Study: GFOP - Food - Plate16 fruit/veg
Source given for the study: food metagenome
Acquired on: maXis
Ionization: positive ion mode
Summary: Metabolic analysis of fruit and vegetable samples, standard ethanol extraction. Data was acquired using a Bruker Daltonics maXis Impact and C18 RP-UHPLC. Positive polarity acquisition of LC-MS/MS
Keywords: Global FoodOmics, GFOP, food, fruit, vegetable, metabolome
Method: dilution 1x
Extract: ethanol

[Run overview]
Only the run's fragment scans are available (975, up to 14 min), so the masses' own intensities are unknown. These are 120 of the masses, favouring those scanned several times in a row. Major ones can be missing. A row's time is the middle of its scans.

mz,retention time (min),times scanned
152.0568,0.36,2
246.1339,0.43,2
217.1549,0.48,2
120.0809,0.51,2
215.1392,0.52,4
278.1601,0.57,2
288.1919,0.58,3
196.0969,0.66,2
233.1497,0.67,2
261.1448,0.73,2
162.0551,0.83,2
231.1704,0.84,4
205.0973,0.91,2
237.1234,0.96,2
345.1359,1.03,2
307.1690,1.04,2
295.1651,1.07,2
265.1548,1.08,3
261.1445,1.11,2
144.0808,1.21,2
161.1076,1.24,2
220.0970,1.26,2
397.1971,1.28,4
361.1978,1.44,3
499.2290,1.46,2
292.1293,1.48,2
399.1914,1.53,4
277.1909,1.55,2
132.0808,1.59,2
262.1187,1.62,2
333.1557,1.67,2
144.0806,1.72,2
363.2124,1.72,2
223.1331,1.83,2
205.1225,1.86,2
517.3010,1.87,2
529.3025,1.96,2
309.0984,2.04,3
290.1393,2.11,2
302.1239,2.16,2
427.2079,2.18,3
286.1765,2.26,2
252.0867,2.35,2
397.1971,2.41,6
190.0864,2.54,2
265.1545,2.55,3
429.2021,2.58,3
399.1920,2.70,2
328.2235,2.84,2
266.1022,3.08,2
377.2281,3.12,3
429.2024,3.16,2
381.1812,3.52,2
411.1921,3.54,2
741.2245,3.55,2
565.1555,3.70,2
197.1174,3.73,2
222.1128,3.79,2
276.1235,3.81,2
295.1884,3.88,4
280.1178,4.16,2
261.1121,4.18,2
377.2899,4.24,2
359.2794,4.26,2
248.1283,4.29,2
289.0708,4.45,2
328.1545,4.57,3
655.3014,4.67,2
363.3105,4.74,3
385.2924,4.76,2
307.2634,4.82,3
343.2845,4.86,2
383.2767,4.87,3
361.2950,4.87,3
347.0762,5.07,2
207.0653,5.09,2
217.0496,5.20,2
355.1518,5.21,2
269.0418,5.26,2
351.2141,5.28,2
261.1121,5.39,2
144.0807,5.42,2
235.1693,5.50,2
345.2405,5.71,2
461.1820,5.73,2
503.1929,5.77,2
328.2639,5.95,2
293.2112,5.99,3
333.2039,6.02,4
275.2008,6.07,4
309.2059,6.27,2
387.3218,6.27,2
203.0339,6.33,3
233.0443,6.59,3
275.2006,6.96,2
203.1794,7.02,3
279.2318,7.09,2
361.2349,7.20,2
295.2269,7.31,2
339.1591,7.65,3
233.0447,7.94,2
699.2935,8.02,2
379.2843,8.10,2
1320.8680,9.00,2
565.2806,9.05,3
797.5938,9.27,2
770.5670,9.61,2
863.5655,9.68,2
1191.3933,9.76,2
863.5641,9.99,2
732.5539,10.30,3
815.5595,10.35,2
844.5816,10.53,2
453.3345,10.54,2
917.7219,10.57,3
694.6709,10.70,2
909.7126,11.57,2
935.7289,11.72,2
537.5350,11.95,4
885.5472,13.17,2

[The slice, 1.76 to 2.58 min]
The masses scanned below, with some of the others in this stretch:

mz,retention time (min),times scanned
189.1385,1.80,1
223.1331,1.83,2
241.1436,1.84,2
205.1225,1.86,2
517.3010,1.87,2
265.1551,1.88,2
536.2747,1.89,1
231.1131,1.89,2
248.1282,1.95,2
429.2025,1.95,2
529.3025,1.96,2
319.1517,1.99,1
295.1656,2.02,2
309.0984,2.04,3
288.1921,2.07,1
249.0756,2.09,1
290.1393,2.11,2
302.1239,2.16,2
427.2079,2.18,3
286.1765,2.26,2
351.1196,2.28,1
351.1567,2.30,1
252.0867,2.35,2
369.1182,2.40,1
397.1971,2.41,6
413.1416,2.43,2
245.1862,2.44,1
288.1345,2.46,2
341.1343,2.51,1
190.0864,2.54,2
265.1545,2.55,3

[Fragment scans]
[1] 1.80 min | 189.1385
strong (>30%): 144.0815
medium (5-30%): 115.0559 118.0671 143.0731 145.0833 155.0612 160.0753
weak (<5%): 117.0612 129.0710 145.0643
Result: Ion formula probably C12H17N2+. This spectrum alone may not be enough to confirm it. Estimated probability 0.82.
Assigned peaks: 143.0731 = C10H9N+•; 144.0815 = C10H10N+ loss of C2H7N

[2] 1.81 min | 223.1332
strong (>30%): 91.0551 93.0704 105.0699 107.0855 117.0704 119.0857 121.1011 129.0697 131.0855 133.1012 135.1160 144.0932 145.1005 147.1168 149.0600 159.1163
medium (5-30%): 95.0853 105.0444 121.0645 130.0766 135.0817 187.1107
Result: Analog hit: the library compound | CC1C(=O)CC2C3CCC(C(=O)O)C12CC3(C)CO | [M+H-H2O]+ | delta -26.0157 | -C2H2. Ion formula C13H19O3+. The scaffold is a hypothesis.
Assigned peaks: 91.0551 = C7H7+ loss of C6H12O3; 93.0704 = C7H9+ loss of C6H10O3; 95.0853 = C7H11+ loss of C6H8O3; 105.0699 = C8H9+ loss of C5H10O3; 107.0855 = C8H11+ loss of C5H8O3; 117.0704 = C9H9+ loss of C4H10O3; 119.0857 = C9H11+ loss of C4H8O3; 121.0645 = C8H9O+ loss of C5H10O2; 121.1011 = C9H13+ loss of C4H6O3; 129.0697 = C10H9+; 131.0855 = C10H11+ loss of C3H8O3; 133.1012 = C10H13+ loss of C3H6O3; 135.1160 = C10H15+ loss of C3H4O3; 144.0932 = C11H12+•; 145.1005 = C11H13+ loss of C2H6O3; 147.1168 = C11H15+ loss of C2H4O3; 159.1163 = C12H15+ loss of CH2O2 + H2O

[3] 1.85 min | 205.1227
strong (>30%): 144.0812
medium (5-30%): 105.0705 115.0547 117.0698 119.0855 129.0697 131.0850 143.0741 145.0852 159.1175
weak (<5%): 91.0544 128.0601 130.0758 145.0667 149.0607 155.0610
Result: Ion formula C13H17O2+; adduct and structure open. Another ion of the same compound would help confirm this. Much of the strong signal is not assigned to this ion.

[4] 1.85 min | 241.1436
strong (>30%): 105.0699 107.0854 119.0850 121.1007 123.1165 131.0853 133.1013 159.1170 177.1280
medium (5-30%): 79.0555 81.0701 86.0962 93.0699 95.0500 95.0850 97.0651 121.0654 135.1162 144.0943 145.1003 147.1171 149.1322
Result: Neutral losses: CH2O2 + H2O to 177.1280, C6H10O4 to 95.0850. Low-mass fragments fit 149.1322 C11H17+, 147.1171 C11H15+, 133.1013 C10H13+, 123.1165 C9H15+, 107.0854 C8H11+, 105.0699 C8H9+, 97.0651 C6H9O+, 95.0850 C7H11+, 93.0699 C7H9+, 86.0962 C5H12N+, 81.0701 C6H9+. Often a marker: 86.0962 (leucine or isoleucine immonium); isomers are possible.

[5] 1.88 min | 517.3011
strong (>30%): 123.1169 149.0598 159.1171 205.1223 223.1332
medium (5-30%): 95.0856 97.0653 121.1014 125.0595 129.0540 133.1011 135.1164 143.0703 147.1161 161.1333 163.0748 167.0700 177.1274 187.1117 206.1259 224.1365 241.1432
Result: Ion formula C26H45O10+; adduct and structure open. Estimated probability 0.99.
Assigned peaks: 95.0856 = C7H11+; 97.0653 = C6H9O+; 121.1014 = C9H13+; 123.1169 = C9H15+; 125.0595 = C7H9O2+; 129.0540 = C6H9O3+; 133.1011 = C10H13+; 135.1164 = C10H15+; 143.0703 = C7H11O3+; 147.1161 = C11H15+; 149.0598 = C9H9O2+; 159.1171 = C12H15+; 161.1333 = C12H17+; 163.0748 = C10H11O2+; 167.0700 = C9H11O3+; 177.1274 = C12H17O+; 187.1117 = C13H15O+; 205.1223 = C13H17O2+; 223.1332 = C13H19O3+; 241.1432 = C13H21O4+

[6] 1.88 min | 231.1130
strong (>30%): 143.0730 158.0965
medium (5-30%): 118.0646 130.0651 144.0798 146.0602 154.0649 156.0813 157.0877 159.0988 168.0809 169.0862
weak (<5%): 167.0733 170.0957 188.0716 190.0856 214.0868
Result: Putatively Tetrahydroharman-3-carboxylic acid (C13H14N2O2, [M+H]+): CC1NC(C(=O)O)Cc2c1[nH]c1ccccc21. Class: Harmala alkaloids.
Assigned peaks: 118.0646 = C8H8N+ loss of C5H7NO2; 130.0651 = C9H8N+ indolylmethyl (quinolinium); 143.0730 = C10H9N+•; 144.0798 = C10H10N+ loss of C3H5NO2; 146.0602 = C9H8NO+ loss of C4H7NO; 154.0649 = C11H8N+ loss of C2H7NO2; 156.0813 = C11H10N+ loss of C2H5NO2; 157.0877 = C11H11N+•; 158.0965 = C11H12N+ loss of C2H3NO2; 168.0809 = C12H10N+ loss of CH5NO2; 170.0957 = C12H12N+ loss of CH3NO2; 188.0716 = C11H10NO2+ loss of C2H5N; 214.0868 = C13H12NO2+ loss of NH3

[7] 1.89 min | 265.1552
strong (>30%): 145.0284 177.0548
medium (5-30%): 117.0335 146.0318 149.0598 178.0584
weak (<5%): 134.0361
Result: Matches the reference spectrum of Feruloylputrescine. Formula C14H20N2O3, ion [M+H]+, structure COc1cc(C=CC(=O)NCCCCN)ccc1O. (Cinnamic acids and derivatives).
Assigned peaks: 117.0335 = C8H5O+ loss of C6H16N2O2; 145.0284 = C9H5O2+; 149.0598 = C9H9O2+ (piece *C=Cc1ccc(O)c(OC)c1); 177.0548 = C10H9O3+ feruloyl acylium

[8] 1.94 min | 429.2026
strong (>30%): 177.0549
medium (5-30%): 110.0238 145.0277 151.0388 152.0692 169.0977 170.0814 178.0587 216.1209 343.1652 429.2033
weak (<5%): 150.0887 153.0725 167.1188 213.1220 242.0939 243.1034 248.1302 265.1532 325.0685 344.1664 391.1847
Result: Ion formula probably C23H29N2O6+. Estimated probability 0.53.
Assigned peaks: 110.0238 = C5H4NO2+; 145.0277 = C9H5O2+; 151.0388 = C8H7O3+; 169.0977 = C8H13N2O2+; 170.0814 = C8H12NO3+; 177.0549 = C10H9O3+; 343.1652 = C19H23N2O4+ loss of C4H6O2; 429.2033 = C23H29N2O6+ (precursor)

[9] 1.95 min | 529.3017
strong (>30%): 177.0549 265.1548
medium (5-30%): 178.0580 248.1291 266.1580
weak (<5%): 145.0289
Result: Elutes with scan 7, and together they fit one molecule, C14H20N2O3, as [M+H]+ there and [2M+H]+ here. That would make the ion C28H41N4O6+.
Assigned peaks: 145.0289 = C9H5O2+; 177.0549 = C10H9O3+; 248.1291 = C14H18NO3+; 265.1548 = C14H21N2O3+

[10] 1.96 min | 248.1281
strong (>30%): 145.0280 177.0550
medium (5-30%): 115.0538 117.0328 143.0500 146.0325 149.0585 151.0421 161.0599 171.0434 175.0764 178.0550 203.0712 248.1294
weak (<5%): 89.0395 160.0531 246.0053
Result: Ion formula C14H18NO3+; adduct and structure open. Estimated probability 1.00. Class: Cinnamic acids and derivatives.
Assigned peaks: 89.0395 = C7H5+ loss of C7H13NO3; 115.0538 = C9H7+ loss of C5H11NO3; 117.0328 = C8H5O+ loss of C6H13NO2; 143.0500 = C10H7O+ loss of C4H11NO2; 145.0280 = C9H5O2+ loss of C5H13NO; 161.0599 = C10H9O2+ loss of C4H9NO; 171.0434 = C11H7O2+; 177.0550 = C10H9O3+ loss of C4H9N; 203.0712 = C12H11O3+ loss of C2H7N; 248.1294 = C14H18NO3+ (precursor)

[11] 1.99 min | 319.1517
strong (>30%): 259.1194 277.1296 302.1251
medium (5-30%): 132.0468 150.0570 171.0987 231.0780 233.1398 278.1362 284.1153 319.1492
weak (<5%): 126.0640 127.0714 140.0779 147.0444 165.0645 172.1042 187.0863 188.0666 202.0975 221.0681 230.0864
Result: Ion formula probably C14H19N6O3+. Estimated probability 0.77.
Assigned peaks: 147.0444 = C9H7O2+ loss of C5H12N6O; 187.0863 = C11H11N2O+ loss of C3H8N4O2; 233.1398 = C12H17N4O+ loss of C2H2N2O2; 259.1194 = C13H15N4O2+ loss of CH4N2O; 277.1296 = C13H17N4O3+ loss of CH2N2; 284.1153 = C14H14N5O2+ loss of H2O + NH3; 302.1251 = C14H16N5O3+ loss of NH3; 319.1492 = C14H19N6O3+ (precursor)

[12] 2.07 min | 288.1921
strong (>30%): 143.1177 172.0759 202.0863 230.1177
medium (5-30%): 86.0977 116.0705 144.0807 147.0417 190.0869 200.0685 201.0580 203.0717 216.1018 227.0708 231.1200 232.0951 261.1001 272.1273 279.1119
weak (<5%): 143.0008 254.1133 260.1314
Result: Low-mass fragments fit 143.1177 C7H15N2O+, 116.0705 C5H10NO2+.

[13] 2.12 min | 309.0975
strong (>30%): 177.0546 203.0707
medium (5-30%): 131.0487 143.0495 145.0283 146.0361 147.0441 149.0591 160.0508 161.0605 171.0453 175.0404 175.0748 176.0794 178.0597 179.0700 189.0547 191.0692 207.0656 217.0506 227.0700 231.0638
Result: Neutral losses: C5H8O4 to 177.0546, C6H10O5 to 147.0441.

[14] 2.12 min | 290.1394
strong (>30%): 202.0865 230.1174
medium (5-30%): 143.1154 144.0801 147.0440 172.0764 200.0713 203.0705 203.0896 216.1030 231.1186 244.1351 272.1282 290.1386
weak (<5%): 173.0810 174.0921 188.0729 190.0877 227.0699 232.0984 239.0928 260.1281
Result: Likely formula C16H19NO4 ([M+H]+, ion C16H20NO4+). Estimated probability 0.97. Class: Quinolines and derivatives.
Assigned peaks: 144.0801 = C10H10N+ loss of C6H10O4; 147.0440 = C9H7O2+ loss of C7H13NO2; 172.0764 = C11H10NO+ loss of C5H10O3; 200.0713 = C12H10NO2+ loss of C4H10O2; 202.0865 = C12H12NO2+ loss of C4H8O2; 203.0705 = C12H11O3+ loss of C4H9NO; 227.0699 = C14H11O3+; 230.1174 = C14H16NO2+ loss of C2H4O2; 272.1282 = C16H18NO3+ loss of H2O; 290.1386 = C16H20NO4+ (precursor)

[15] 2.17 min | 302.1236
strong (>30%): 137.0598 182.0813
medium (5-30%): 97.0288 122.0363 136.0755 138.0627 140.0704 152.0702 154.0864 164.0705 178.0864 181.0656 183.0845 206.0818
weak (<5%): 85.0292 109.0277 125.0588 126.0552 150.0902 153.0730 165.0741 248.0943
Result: Likely formula C13H19NO7 ([M+H]+, ion C13H20NO7+). Estimated probability 0.75.
Assigned peaks: 85.0292 = C4H5O2+; 97.0288 = C5H5O2+; 126.0552 = C6H8NO2+ loss of C7H12O5; 136.0755 = C8H10NO+ loss of C5H10O6; 137.0598 = C8H9O2+ loss of C5H11NO5; 140.0704 = C7H10NO2+ loss of C6H10O5; 152.0702 = C8H10NO2+ loss of C5H10O5; 154.0864 = C8H12NO2+ loss of C5H8O5; 164.0705 = C9H10NO2+ loss of C4H10O5; 178.0864 = C10H12NO2+ loss of C3H8O5; 182.0813 = C9H12NO3+ loss of C4H8O4; 206.0818 = C11H12NO3+

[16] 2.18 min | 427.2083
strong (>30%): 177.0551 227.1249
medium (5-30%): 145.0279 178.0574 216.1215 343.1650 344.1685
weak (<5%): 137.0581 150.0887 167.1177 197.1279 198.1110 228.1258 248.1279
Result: Likely formula C20H30N2O8 ([M+H]+, ion C20H31N2O8+). Estimated probability 0.94. Class: Cinnamic acids and derivatives.
Assigned peaks: 145.0279 = C9H5O2+; 167.1177 = C9H15N2O+; 177.0551 = C10H9O3+; 197.1279 = C10H17N2O2+; 248.1279 = C14H18NO3+ loss of C6H13NO5; 343.1650 = C19H23N2O4+
Possible structures for C20H30N2O8 [M+H]+ (probability): COc1cc(C=CC(=O)NCCCCNCC(=O)C(O)C(O)C(O)CO)ccc1O (in silico), p=0.22; other, p=0.78

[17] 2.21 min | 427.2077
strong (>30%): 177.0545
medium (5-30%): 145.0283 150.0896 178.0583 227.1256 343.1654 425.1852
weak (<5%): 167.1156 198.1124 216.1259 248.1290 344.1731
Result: Likely formula C20H30N2O8 ([M+H]+, ion C20H31N2O8+). Estimated probability 0.96. Class: Cinnamic acids and derivatives.
Assigned peaks: 145.0283 = C9H5O2+; 177.0545 = C10H9O3+; 248.1290 = C14H18NO3+ loss of C6H13NO5; 343.1654 = C19H23N2O4+
Possible structures for C20H30N2O8 [M+H]+ (probability): COc1cc(C=CC(=O)NCCCCNCC(=O)C(O)C(O)C(O)CO)ccc1O (in silico), p=0.22; other, p=0.78

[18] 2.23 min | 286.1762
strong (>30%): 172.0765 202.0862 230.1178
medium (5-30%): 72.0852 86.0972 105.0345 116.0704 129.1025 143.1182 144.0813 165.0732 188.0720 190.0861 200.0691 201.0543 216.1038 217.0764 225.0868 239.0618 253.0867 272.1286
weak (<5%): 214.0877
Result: Low-mass fragments fit 143.1182 C7H15N2O+, 129.1025 C6H13N2O+, 116.0704 C5H10NO2+.

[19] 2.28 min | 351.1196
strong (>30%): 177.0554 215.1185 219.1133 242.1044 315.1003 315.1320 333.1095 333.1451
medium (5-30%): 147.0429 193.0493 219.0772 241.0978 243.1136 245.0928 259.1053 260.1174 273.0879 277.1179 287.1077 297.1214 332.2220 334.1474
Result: Likely formula C16H18N2O7 ([M+H]+, ion C16H19N2O7+).

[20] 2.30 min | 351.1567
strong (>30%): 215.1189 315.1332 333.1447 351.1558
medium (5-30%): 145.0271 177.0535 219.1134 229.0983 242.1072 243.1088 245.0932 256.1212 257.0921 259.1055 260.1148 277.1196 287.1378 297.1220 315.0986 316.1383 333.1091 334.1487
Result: Likely formula C17H22N2O6 ([M+H]+, ion C17H23N2O6+).

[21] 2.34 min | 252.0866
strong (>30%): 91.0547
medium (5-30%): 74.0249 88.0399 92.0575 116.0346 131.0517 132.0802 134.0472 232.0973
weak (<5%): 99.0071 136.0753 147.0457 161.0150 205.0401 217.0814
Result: Formula candidates: C12H14NO5+, score 0.82. The first would be C12H13NO5 as [M+H]+. Assuming C12H14NO5+: assigned ions: 132.0802 C9H10N+, 116.0346 C4H6NO3+, 99.0071 C4H3O3+, 91.0547 C7H7+, 88.0399 C3H6NO2+. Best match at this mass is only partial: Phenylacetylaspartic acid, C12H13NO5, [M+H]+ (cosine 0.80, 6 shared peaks).

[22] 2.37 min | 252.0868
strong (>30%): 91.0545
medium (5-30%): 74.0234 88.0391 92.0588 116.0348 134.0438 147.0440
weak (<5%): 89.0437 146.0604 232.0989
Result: C12H13NO5, seen as [M+H]+. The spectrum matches Phenylacetylaspartic acid, N(C(=O)Cc1ccccc1)C(CC(=O)O)C(=O)O (MSI level 2). Belongs to Organic acids and derivatives > Carboxylic acids and derivatives.
Assigned peaks: 74.0234 = C2H4NO2+ loss of C10H10O3; 88.0391 = C3H6NO2+ loss of C9H8O3; 91.0545 = C7H7+ benzyl/tropylium; 116.0348 = C4H6NO3+ loss of C8H8O2; 146.0604 = C9H8NO+ loss of C3H6O4

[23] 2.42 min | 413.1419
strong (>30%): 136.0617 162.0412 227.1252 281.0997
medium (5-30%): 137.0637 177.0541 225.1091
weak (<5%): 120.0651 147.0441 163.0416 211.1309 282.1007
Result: C15H20N6O8, [M+H]+: N6-Threonylcarbamoyladenosine or an isomer (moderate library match). CC(O)C(NC(=O)Nc1ncnc2c1ncn2C1OC(CO)C(O)C1O)C(=O)O. Compound class: Purine nucleosides.
Assigned peaks: 120.0651 = C4H10NO3+; 136.0617 = C5H6N5+; 162.0412 = C6H4N5O+; 281.0997 = C10H13N6O4+ loss of C5H8O4

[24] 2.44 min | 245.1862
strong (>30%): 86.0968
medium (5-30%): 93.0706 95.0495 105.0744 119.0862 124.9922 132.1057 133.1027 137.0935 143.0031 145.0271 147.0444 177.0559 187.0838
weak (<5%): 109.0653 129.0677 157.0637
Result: [M+H]+ of C12H24N2O3; a weak lead is Leucylleucine, CC(C)CC(N)C(=O)NC(CC(C)C)C(=O)O or something close to it. Estimated probability 0.56. Class: Carboxylic acids and derivatives.
Assigned peaks: 86.0968 = C5H12N+ loss of C7H13NO3; 93.0706 = C7H9+; 95.0495 = C6H7O+; 109.0653 = C7H9O+; 119.0862 = C9H11+
Possible structures for C12H24N2O3 [M+H]+ (probability): Leucylleucine, CC(C)CC(N)C(=O)NC(CC(C)C)C(=O)O, p=0.13; H-Leu-Ile-OH, CCC(C)C(NC(=O)C(N)CC(C)C)C(=O)O, p=0.07; H-Ile-Leu-OH, CCC(C)C(N)C(=O)NC(CC(C)C)C(=O)O, p=0.05; other, p=0.75

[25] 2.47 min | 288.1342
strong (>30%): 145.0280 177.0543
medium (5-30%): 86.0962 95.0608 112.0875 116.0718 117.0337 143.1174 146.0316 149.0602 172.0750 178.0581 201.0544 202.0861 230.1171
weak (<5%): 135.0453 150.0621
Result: Ion formula C15H18N3O3+; adduct and structure open. Estimated probability 1.00.
Assigned peaks: 86.0962 = C5H12N+; 95.0608 = C5H7N2+ loss of C10H11NO3; 112.0875 = C5H10N3+ loss of C10H8O3; 117.0337 = C8H5O+ loss of C7H13N3O2; 145.0280 = C9H5O2+ loss of C6H13N3O; 149.0602 = C9H9O2+ loss of C6H9N3O; 172.0750 = C11H10NO+ loss of C4H8N2O2; 177.0543 = C10H9O3+ loss of C5H9N3; 201.0544 = C12H9O3+ loss of C3H9N3; 202.0861 = C12H12NO2+ loss of C3H6N2O; 230.1171 = C14H16NO2+ loss of CH2N2O

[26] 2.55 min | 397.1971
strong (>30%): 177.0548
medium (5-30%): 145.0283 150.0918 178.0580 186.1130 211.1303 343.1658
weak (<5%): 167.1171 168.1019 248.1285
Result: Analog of Feruloylputrescine (COc1cc(C=CC(=O)NCCCCN)ccc1O); mass difference +132.0423, +C5H8O4. So [M+H]+ of C19H28N2O7. The scaffold is a hypothesis.
Assigned peaks: 145.0283 = C9H5O2+; 177.0548 = C10H9O3+; 248.1285 = C14H18NO3+ loss of C5H11NO4

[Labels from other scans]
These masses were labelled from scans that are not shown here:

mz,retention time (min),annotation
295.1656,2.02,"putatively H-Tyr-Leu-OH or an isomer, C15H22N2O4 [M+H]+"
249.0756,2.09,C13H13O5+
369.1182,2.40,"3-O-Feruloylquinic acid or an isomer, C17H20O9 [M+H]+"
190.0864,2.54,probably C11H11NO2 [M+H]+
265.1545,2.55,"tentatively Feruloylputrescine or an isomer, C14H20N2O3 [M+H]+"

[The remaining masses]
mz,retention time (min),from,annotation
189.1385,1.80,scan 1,tentatively C12H17N2+
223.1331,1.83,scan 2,C13H19O3+
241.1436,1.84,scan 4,not assigned
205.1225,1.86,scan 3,probably C13H17O2+ (the spectrum may be mixed)
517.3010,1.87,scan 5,C26H45O10+
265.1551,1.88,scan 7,"putatively Feruloylputrescine, C14H20N2O3 [M+H]+"
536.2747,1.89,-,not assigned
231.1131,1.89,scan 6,"putatively Tetrahydroharman-3-carboxylic acid, C13H14N2O2 [M+H]+"
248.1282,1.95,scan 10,C14H18NO3+
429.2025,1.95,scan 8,tentatively C23H29N2O6+
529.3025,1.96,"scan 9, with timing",probably [2M+H]+ of the molecule that gives 265.1551 (putatively Feruloylputrescine)
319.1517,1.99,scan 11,tentatively C14H19N6O3+
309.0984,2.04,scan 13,not assigned
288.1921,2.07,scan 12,not assigned
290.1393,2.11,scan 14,probably C16H19NO4 [M+H]+
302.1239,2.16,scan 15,probably C13H19NO7 [M+H]+
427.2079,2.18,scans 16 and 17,probably C20H30N2O8 [M+H]+
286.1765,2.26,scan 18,not assigned
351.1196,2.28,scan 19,probably C16H18N2O7 [M+H]+
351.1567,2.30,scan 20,probably C17H22N2O6 [M+H]+
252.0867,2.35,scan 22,"putatively Phenylacetylaspartic acid, C12H13NO5 [M+H]+"
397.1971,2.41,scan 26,probably C19H28N2O7 [M+H]+
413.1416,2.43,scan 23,"tentatively N6-Threonylcarbamoyladenosine or an isomer, C15H20N6O8 [M+H]+"
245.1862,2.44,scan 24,"tentatively Leucylleucine or an isomer, C12H24N2O3 [M+H]+"
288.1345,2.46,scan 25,C15H18N3O3+
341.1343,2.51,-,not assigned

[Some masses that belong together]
- At 1.88 min, 2 masses probably come from one molecule, putatively Feruloylputrescine (C14H20N2O3): 265.1551 [M+H]+ and 529.3025 [2M+H]+.